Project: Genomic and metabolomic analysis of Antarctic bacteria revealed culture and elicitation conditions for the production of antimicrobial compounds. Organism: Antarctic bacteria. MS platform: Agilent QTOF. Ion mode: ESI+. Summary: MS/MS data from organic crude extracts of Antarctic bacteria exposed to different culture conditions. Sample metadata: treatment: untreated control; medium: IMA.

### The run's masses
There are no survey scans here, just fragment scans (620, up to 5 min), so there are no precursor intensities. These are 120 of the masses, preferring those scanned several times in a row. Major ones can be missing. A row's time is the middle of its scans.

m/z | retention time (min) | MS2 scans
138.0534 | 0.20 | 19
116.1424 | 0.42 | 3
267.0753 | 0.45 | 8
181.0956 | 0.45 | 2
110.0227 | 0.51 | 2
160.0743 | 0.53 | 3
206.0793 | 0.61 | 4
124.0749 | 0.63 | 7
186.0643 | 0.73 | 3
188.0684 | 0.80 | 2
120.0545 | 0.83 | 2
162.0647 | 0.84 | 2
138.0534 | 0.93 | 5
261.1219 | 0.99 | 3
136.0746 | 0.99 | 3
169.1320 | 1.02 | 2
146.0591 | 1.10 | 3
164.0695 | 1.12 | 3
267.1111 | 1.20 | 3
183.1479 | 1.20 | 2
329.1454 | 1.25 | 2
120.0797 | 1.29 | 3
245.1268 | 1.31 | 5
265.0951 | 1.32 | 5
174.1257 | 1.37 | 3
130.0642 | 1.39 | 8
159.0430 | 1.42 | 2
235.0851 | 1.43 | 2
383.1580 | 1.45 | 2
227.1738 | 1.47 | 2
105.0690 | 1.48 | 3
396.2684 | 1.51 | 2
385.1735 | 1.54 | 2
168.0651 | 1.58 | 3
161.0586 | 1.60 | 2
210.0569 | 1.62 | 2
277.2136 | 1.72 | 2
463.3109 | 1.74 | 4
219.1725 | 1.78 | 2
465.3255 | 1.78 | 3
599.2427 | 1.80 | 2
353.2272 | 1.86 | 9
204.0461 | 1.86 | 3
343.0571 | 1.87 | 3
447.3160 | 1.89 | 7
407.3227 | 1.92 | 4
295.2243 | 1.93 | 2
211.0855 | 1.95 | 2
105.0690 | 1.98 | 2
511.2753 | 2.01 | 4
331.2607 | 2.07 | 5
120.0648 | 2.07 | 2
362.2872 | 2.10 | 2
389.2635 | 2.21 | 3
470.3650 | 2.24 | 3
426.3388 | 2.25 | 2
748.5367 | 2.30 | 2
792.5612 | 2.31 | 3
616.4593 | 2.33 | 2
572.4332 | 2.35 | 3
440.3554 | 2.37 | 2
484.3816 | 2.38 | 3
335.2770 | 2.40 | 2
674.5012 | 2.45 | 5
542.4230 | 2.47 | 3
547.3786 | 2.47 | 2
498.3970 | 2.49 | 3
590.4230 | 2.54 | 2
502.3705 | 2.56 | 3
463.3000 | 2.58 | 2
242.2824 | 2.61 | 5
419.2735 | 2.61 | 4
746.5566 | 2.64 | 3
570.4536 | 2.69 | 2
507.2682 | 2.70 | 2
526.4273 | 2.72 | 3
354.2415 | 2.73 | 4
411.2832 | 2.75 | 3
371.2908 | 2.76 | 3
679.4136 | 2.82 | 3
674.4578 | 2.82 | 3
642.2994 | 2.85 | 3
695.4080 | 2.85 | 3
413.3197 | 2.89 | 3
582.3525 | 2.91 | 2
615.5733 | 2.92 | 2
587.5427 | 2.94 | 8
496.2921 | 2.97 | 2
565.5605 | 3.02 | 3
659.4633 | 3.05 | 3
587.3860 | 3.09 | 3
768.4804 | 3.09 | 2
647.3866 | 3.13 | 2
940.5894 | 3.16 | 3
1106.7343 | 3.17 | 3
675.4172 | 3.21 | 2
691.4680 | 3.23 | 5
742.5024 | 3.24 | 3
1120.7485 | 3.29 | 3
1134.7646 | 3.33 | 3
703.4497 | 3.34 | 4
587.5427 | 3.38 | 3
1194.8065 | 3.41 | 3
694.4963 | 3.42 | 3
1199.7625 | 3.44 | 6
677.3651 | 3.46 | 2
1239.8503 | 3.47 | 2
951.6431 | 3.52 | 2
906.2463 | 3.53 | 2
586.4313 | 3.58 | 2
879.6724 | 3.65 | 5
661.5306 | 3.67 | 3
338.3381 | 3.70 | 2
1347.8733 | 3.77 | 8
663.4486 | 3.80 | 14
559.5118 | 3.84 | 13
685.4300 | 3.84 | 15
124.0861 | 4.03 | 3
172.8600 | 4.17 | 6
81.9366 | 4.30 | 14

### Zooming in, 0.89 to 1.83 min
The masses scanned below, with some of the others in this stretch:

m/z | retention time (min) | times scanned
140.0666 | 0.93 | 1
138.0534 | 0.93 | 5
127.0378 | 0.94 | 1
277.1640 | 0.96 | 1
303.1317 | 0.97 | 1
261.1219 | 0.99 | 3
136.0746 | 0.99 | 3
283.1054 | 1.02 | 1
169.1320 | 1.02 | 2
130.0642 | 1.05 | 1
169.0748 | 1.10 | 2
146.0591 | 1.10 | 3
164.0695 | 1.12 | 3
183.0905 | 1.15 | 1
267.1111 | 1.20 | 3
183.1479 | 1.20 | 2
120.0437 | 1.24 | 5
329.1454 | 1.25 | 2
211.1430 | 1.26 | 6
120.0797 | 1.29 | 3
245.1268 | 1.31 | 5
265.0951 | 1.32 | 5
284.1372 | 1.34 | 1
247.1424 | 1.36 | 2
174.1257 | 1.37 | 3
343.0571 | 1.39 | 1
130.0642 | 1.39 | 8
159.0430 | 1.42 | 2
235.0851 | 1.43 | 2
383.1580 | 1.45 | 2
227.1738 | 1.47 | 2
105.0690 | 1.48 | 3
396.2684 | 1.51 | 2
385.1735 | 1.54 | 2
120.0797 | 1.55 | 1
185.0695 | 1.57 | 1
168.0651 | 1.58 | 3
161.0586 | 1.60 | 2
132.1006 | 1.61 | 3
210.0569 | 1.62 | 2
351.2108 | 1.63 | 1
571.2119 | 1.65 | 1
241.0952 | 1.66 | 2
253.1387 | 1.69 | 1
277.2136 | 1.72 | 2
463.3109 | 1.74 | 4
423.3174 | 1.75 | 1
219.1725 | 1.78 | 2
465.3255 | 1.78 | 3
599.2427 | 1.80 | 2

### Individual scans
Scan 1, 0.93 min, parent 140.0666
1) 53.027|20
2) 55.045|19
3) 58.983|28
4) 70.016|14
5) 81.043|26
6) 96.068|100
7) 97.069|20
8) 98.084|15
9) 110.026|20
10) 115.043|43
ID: Tentative composition C5H11NNaO2+. A better scan would help confirm this. Much of the strong signal is not assigned to this ion.

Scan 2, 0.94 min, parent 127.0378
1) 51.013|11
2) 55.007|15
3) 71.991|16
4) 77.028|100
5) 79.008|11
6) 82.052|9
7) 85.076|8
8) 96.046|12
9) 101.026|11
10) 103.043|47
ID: Composition C6H7O3+; not identified further. A better scan would help confirm this. Much of the strong signal is not assigned to this ion.

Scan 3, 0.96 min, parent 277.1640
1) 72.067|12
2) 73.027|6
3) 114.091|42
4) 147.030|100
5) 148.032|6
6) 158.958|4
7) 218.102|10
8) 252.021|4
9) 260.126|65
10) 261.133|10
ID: Tentatively Coumaroyl agmatine, NC(N)=NCCCCNC(=O)C=Cc1ccc(O)cc1 (C14H20N4O2, [M+H]+). A better scan would help confirm this. Confidence 0.51.
Peak formulas, by exact mass: 73.027: C3H5O2+; 114.091: C6H12NO+; 261.133: C13H17N4O2+
Possible structures for C14H20N4O2 [M+H]+ (probability): Coumaroyl agmatine, NC(N)=NCCCCNC(=O)C=Cc1ccc(O)cc1 0.51; something else 0.49

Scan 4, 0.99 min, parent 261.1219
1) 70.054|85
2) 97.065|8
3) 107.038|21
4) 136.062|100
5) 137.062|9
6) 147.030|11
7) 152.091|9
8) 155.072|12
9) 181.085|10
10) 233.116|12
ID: [M+H]+ of C14H16N2O3; a weak lead is cyclo(tyrosyl-prolyl), O=C1NC(Cc2ccc(O)cc2)C(=O)N2CCCC12 or something close to it. A better scan would help confirm this. Confidence 0.53.
Peak formulas, by exact mass: 97.065: C6H9O+; 181.085: C10H13O3+

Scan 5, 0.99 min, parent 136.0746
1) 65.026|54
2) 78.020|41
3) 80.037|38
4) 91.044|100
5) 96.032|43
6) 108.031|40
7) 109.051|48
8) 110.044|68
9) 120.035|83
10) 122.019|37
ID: Tentative composition C8H10NO+. A better scan would help confirm this.

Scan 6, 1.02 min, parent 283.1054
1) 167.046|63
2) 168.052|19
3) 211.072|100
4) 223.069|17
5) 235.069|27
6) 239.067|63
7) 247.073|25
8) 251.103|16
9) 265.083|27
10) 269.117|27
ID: Elutes with scan 4, and together they fit one molecule, C14H16N2O3, as [M+H]+ there and [M+Na]+ here. Going by this scan only: Tentative composition C16H15N2O3+. A better scan would help confirm this. Much of the strong signal is not assigned to this ion.

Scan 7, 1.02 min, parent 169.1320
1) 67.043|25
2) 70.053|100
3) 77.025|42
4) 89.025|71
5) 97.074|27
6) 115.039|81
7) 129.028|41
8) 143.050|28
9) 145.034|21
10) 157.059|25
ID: Tentative composition C9H17N2O+. A better scan would help confirm this.

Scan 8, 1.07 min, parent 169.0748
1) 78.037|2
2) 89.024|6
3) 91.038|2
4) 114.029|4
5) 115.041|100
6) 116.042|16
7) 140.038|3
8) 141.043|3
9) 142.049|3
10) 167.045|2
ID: Ion C11H9N2+, likely [M+H]+ of C11H8N2; structure open. Confidence 0.98.
Possible structures for C11H8N2 [M+H]+ (probability): Norharman, c1ccc2c(c1)[nH]c1cnccc12 0.38; 5-Carboline, c1ccc2c(c1)[nH]c1ccncc12 0.05; Carboline, c1ccc2c(c1)[nH]c1ncccc12 0.04; N#CC1C2=CC=NC2=CC2=CCC21 0.03; something else 0.50

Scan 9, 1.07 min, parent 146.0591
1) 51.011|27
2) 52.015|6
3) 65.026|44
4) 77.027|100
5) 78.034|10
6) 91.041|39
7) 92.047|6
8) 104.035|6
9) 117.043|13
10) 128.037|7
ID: Tentative composition C9H8NO+. Confidence 0.50.
Peak formulas, by exact mass: 78.034: C5H4N+

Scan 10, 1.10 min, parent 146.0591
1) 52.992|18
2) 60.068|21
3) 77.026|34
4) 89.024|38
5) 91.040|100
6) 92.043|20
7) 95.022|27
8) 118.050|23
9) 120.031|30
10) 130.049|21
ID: Tentative composition C9H8NO+.

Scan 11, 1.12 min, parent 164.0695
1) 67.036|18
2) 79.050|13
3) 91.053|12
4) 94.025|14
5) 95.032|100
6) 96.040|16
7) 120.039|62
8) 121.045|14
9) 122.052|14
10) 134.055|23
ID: Composition C9H10NO2+; not identified further. A better scan would help confirm this. Much of the strong signal is not assigned to this ion.

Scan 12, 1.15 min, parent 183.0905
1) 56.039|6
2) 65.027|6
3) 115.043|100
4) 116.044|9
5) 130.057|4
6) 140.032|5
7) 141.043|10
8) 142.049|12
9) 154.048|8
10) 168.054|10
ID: Ion C12H11N2+, likely [M+H]+ of C12H10N2; structure open. A better scan would help confirm this. Confidence 0.89.
Possible structures for C12H10N2 [M+H]+ (probability): Harman, Cc1nccc2c1[nH]c1ccccc12 0.35; Marinoquinoline A, Cc1nc2ccccc2c2cc[nH]c12 0.08; Cc1[nH]ccc2c3ccccc3nc1-2 (in silico) 0.05; something else 0.52

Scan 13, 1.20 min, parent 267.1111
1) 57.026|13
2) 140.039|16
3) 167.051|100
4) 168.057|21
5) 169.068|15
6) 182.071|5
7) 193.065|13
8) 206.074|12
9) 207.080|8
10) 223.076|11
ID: Tentative composition C16H15N2O2+. A better scan would help confirm this. Much of the strong signal is not assigned to this ion.

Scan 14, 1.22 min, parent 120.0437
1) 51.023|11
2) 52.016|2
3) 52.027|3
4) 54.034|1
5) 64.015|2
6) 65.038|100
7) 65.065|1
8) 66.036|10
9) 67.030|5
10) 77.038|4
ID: Composition C7H6NO+; not identified further. Confidence 1.00.
Peak formulas, by exact mass: 51.023: C4H3+; 65.038: C5H5+; 77.038: C6H5+

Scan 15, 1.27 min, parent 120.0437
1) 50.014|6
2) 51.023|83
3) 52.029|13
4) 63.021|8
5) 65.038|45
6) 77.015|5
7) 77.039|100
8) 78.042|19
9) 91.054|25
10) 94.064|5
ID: Composition C7H6NO+; not identified further. Confidence 1.00.
Peak formulas, by exact mass: 51.023: C4H3+; 63.021: C5H3+; 65.038: C5H5+; 77.039: C6H5+

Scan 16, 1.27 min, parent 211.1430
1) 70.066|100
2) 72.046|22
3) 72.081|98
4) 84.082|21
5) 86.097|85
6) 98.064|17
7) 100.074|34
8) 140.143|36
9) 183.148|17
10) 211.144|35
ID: Composition C11H19N2O2+; not identified further. Confidence 1.00.
Peak formulas, by exact mass: 70.066: C4H8N+; 72.081: C4H10N+; 84.082: C5H10N+; 86.097: C5H12N+; 100.074: C5H10NO+; 140.143: C9H18N+; 183.148: C10H19N2O+; 211.144: C11H19N2O2+ precursor

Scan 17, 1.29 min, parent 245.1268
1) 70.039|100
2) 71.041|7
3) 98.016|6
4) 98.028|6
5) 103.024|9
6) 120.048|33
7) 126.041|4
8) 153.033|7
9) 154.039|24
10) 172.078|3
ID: Tentative composition C14H17N2O2+. A better scan would help confirm this. Much of the strong signal is not assigned to this ion.

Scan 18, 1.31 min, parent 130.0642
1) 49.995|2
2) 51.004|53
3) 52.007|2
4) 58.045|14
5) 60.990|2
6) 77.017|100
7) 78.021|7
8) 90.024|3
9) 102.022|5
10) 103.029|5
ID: Composition C9H8N+; not identified further. A better scan would help confirm this. Much of the strong signal is not assigned to this ion.

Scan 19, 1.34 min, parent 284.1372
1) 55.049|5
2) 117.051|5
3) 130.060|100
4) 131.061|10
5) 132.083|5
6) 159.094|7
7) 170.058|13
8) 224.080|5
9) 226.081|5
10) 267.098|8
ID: [M+H]+ of C16H17N3O2; a weak lead is cyclo(L-Trp-L-Pro), O=C1NC(Cc2c[nH]c3ccccc23)C(=O)N2CCCC12 or something close to it. Confidence 0.58.
Peak formulas, by exact mass: 130.060: C4H8N3O2+; 224.080: C13H10N3O+

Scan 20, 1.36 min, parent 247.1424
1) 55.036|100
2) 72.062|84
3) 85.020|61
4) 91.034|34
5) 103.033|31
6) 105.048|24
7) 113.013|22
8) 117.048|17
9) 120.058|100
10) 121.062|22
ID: Tentative composition C14H19N2O2+. A better scan would help confirm this. Much of the strong signal is not assigned to this ion.

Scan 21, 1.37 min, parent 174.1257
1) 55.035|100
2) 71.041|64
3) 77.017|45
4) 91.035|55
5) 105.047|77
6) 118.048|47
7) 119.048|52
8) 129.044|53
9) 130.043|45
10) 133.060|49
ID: Tentative composition C12H16N+. A better scan would help confirm this. Much of the strong signal is not assigned to this ion.

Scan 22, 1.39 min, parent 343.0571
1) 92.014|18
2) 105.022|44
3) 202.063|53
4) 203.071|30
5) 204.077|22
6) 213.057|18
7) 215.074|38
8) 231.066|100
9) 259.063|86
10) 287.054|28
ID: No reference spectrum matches. Ranked ion formulas (unconfirmed): C13H15N2O7S+, score 0.34.

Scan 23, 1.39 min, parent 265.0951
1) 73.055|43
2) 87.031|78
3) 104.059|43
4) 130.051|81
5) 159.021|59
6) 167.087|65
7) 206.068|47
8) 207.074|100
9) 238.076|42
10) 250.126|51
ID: Tentative composition C16H13N2O2+. A better scan would help confirm this.

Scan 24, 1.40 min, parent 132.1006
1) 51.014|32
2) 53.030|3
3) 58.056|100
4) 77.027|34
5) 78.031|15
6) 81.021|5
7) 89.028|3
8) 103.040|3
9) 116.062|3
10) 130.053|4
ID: Tentative composition C6H14NO2+. A better scan would help confirm this. Much of the strong signal is not assigned to this ion.

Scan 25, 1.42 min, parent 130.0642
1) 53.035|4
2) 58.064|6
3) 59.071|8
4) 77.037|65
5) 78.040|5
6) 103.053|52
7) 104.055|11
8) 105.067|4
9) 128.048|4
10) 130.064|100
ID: Composition C9H8N+; not identified further. Confidence 1.00.
Peak formulas, by exact mass: 77.037: C6H5+; 103.053: C8H7+; 130.064: C9H8N+ precursor

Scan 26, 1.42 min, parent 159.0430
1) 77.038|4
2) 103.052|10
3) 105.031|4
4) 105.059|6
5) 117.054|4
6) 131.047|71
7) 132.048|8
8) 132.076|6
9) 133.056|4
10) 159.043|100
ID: Composition C10H7O2+; not identified further. A better scan would help confirm this. Confidence 0.98.
Peak formulas, by exact mass: 77.038: C6H5+; 131.047: C9H7O+; 159.043: C10H7O2+ precursor

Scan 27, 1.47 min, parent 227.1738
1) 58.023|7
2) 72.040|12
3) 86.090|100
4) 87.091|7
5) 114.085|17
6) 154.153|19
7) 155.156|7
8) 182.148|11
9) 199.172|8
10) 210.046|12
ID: Tentative composition C12H23N2O2+. A better scan would help confirm this. Much of the strong signal is not assigned to this ion.

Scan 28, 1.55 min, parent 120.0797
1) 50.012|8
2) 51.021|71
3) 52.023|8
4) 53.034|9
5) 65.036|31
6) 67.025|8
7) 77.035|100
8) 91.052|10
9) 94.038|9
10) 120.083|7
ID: Composition C8H10N+; not identified further. A better scan would help confirm this. Much of the strong signal is not assigned to this ion.

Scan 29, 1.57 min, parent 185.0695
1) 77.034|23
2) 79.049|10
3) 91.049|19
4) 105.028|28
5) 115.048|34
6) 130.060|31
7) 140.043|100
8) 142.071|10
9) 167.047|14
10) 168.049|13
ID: Tentative composition C11H9N2O+. A better scan would help confirm this. Much of the strong signal is not assigned to this ion.

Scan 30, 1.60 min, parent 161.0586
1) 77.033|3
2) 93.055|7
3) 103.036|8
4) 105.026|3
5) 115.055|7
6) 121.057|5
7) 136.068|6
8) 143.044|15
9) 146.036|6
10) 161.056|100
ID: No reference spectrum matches. Formula: undetermined.

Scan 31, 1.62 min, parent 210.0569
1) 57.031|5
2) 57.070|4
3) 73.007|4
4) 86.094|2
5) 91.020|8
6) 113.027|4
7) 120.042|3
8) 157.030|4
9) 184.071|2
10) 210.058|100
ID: Tentative composition C10H12NO2S+. Confidence 0.76.
Peak formulas, by exact mass: 57.070: C4H9+; 91.020: C3H7OS+; 120.042: C7H6NO+; 157.030: C7H9O2S+; 210.058: C10H12NO2S+ precursor

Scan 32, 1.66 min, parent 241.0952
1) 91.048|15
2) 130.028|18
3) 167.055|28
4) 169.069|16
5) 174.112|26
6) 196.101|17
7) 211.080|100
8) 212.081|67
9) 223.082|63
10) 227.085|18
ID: Tentative composition C14H13N2O2+. A better scan would help confirm this. Much of the strong signal is not assigned to this ion.

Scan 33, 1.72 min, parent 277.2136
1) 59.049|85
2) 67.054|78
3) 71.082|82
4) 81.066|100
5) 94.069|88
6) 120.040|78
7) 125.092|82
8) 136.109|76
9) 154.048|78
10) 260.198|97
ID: Tentative composition C18H29O2+. A better scan would help confirm this. Much of the strong signal is not assigned to this ion.

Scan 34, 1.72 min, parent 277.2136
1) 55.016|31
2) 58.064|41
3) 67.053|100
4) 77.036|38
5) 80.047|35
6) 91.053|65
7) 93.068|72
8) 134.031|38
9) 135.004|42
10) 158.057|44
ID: Tentative composition C18H29O2+. A better scan would help confirm this. Much of the strong signal is not assigned to this ion.

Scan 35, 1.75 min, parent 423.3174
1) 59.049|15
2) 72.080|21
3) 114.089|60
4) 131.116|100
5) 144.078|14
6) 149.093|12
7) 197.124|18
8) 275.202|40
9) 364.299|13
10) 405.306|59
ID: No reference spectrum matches. Formula: undetermined. Losses from the precursor: H2O to 405.306. Low-mass fragments fit 72.080 C4H10N+, 59.049 C3H7O+.

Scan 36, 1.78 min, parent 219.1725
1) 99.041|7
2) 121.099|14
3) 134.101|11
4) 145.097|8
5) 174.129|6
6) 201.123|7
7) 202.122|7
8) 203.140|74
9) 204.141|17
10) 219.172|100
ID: Composition C15H23O+; not identified further. A better scan would help confirm this.

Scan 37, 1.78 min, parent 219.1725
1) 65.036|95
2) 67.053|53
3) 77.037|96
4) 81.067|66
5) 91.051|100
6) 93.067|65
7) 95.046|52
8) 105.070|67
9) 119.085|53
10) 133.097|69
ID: Composition C15H23O+; not identified further. Much of the strong signal is not assigned to this ion.

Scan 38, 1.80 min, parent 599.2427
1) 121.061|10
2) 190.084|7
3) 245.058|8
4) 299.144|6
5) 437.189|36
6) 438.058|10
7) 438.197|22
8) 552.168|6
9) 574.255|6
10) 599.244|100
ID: Tentative composition C30H40NaO11+. Confidence 0.57.
Peak formulas, by exact mass: 121.061: C6H10NaO+; 437.189: C24H30NaO6+; 599.244: C30H40NaO11+ precursor

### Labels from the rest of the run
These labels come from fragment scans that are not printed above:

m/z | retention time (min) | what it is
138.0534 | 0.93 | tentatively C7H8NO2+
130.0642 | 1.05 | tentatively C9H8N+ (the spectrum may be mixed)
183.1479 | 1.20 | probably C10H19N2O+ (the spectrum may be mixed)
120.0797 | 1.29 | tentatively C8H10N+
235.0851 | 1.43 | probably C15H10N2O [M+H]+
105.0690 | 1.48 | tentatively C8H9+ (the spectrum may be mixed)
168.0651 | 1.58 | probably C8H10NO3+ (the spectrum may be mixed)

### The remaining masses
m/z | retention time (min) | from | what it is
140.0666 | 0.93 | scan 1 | tentatively C5H11NNaO2+ (the spectrum may be mixed)
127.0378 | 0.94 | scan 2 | probably C6H7O3+ (the spectrum may be mixed)
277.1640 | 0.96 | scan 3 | tentatively Coumaroyl agmatine, C14H20N4O2 [M+H]+
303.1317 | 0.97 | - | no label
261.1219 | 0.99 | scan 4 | tentatively cyclo(tyrosyl-prolyl) or an isomer, C14H16N2O3 [M+H]+
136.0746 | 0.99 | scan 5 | tentatively C8H10NO+
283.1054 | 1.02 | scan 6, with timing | tentatively C16H15N2O3+ (the spectrum may be mixed), though it may just be [M+Na]+ of the molecule that gives 261.1219 (tentatively cyclo(tyrosyl-prolyl) or an isomer)
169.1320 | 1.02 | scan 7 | tentatively C9H17N2O+
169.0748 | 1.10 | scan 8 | probably C11H8N2 [M+H]+
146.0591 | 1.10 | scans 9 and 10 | tentatively C9H8NO+
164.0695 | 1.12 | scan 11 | probably C9H10NO2+ (the spectrum may be mixed)
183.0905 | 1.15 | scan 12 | probably C12H10N2 [M+H]+
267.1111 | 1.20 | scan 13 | tentatively C16H15N2O2+ (the spectrum may be mixed)
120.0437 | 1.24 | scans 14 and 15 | C7H6NO+
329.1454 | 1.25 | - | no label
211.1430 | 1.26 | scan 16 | C11H19N2O2+
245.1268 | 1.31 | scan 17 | tentatively C14H17N2O2+ (the spectrum may be mixed)
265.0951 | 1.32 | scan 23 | tentatively C16H13N2O2+
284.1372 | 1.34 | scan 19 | tentatively cyclo(L-Trp-L-Pro) or an isomer, C16H17N3O2 [M+H]+
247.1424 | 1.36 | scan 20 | tentatively C14H19N2O2+ (the spectrum may be mixed)
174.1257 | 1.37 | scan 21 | tentatively C12H16N+ (the spectrum may be mixed)
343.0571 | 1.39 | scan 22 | no label
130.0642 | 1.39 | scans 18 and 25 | probably C9H8N+ (the spectrum may be mixed)
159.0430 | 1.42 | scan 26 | probably C10H7O2+
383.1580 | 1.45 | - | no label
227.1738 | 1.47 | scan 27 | tentatively C12H23N2O2+ (the spectrum may be mixed)
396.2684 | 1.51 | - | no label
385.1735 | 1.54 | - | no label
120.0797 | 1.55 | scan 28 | probably C8H10N+ (the spectrum may be mixed)
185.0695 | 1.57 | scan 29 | tentatively C11H9N2O+ (the spectrum may be mixed)
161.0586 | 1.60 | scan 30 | no label
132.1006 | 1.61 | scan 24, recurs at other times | tentatively C6H14NO2+ (the spectrum may be mixed) (perhaps background, or a peak's tail)
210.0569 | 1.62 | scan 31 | tentatively C10H12NO2S+
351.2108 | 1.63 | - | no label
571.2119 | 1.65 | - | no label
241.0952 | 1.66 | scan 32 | tentatively C14H13N2O2+ (the spectrum may be mixed)
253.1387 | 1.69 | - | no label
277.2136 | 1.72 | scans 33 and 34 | tentatively C18H29O2+ (the spectrum may be mixed)
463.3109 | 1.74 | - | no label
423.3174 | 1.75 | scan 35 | no label
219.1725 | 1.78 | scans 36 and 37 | probably C15H23O+
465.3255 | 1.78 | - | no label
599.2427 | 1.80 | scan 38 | tentatively C30H40NaO11+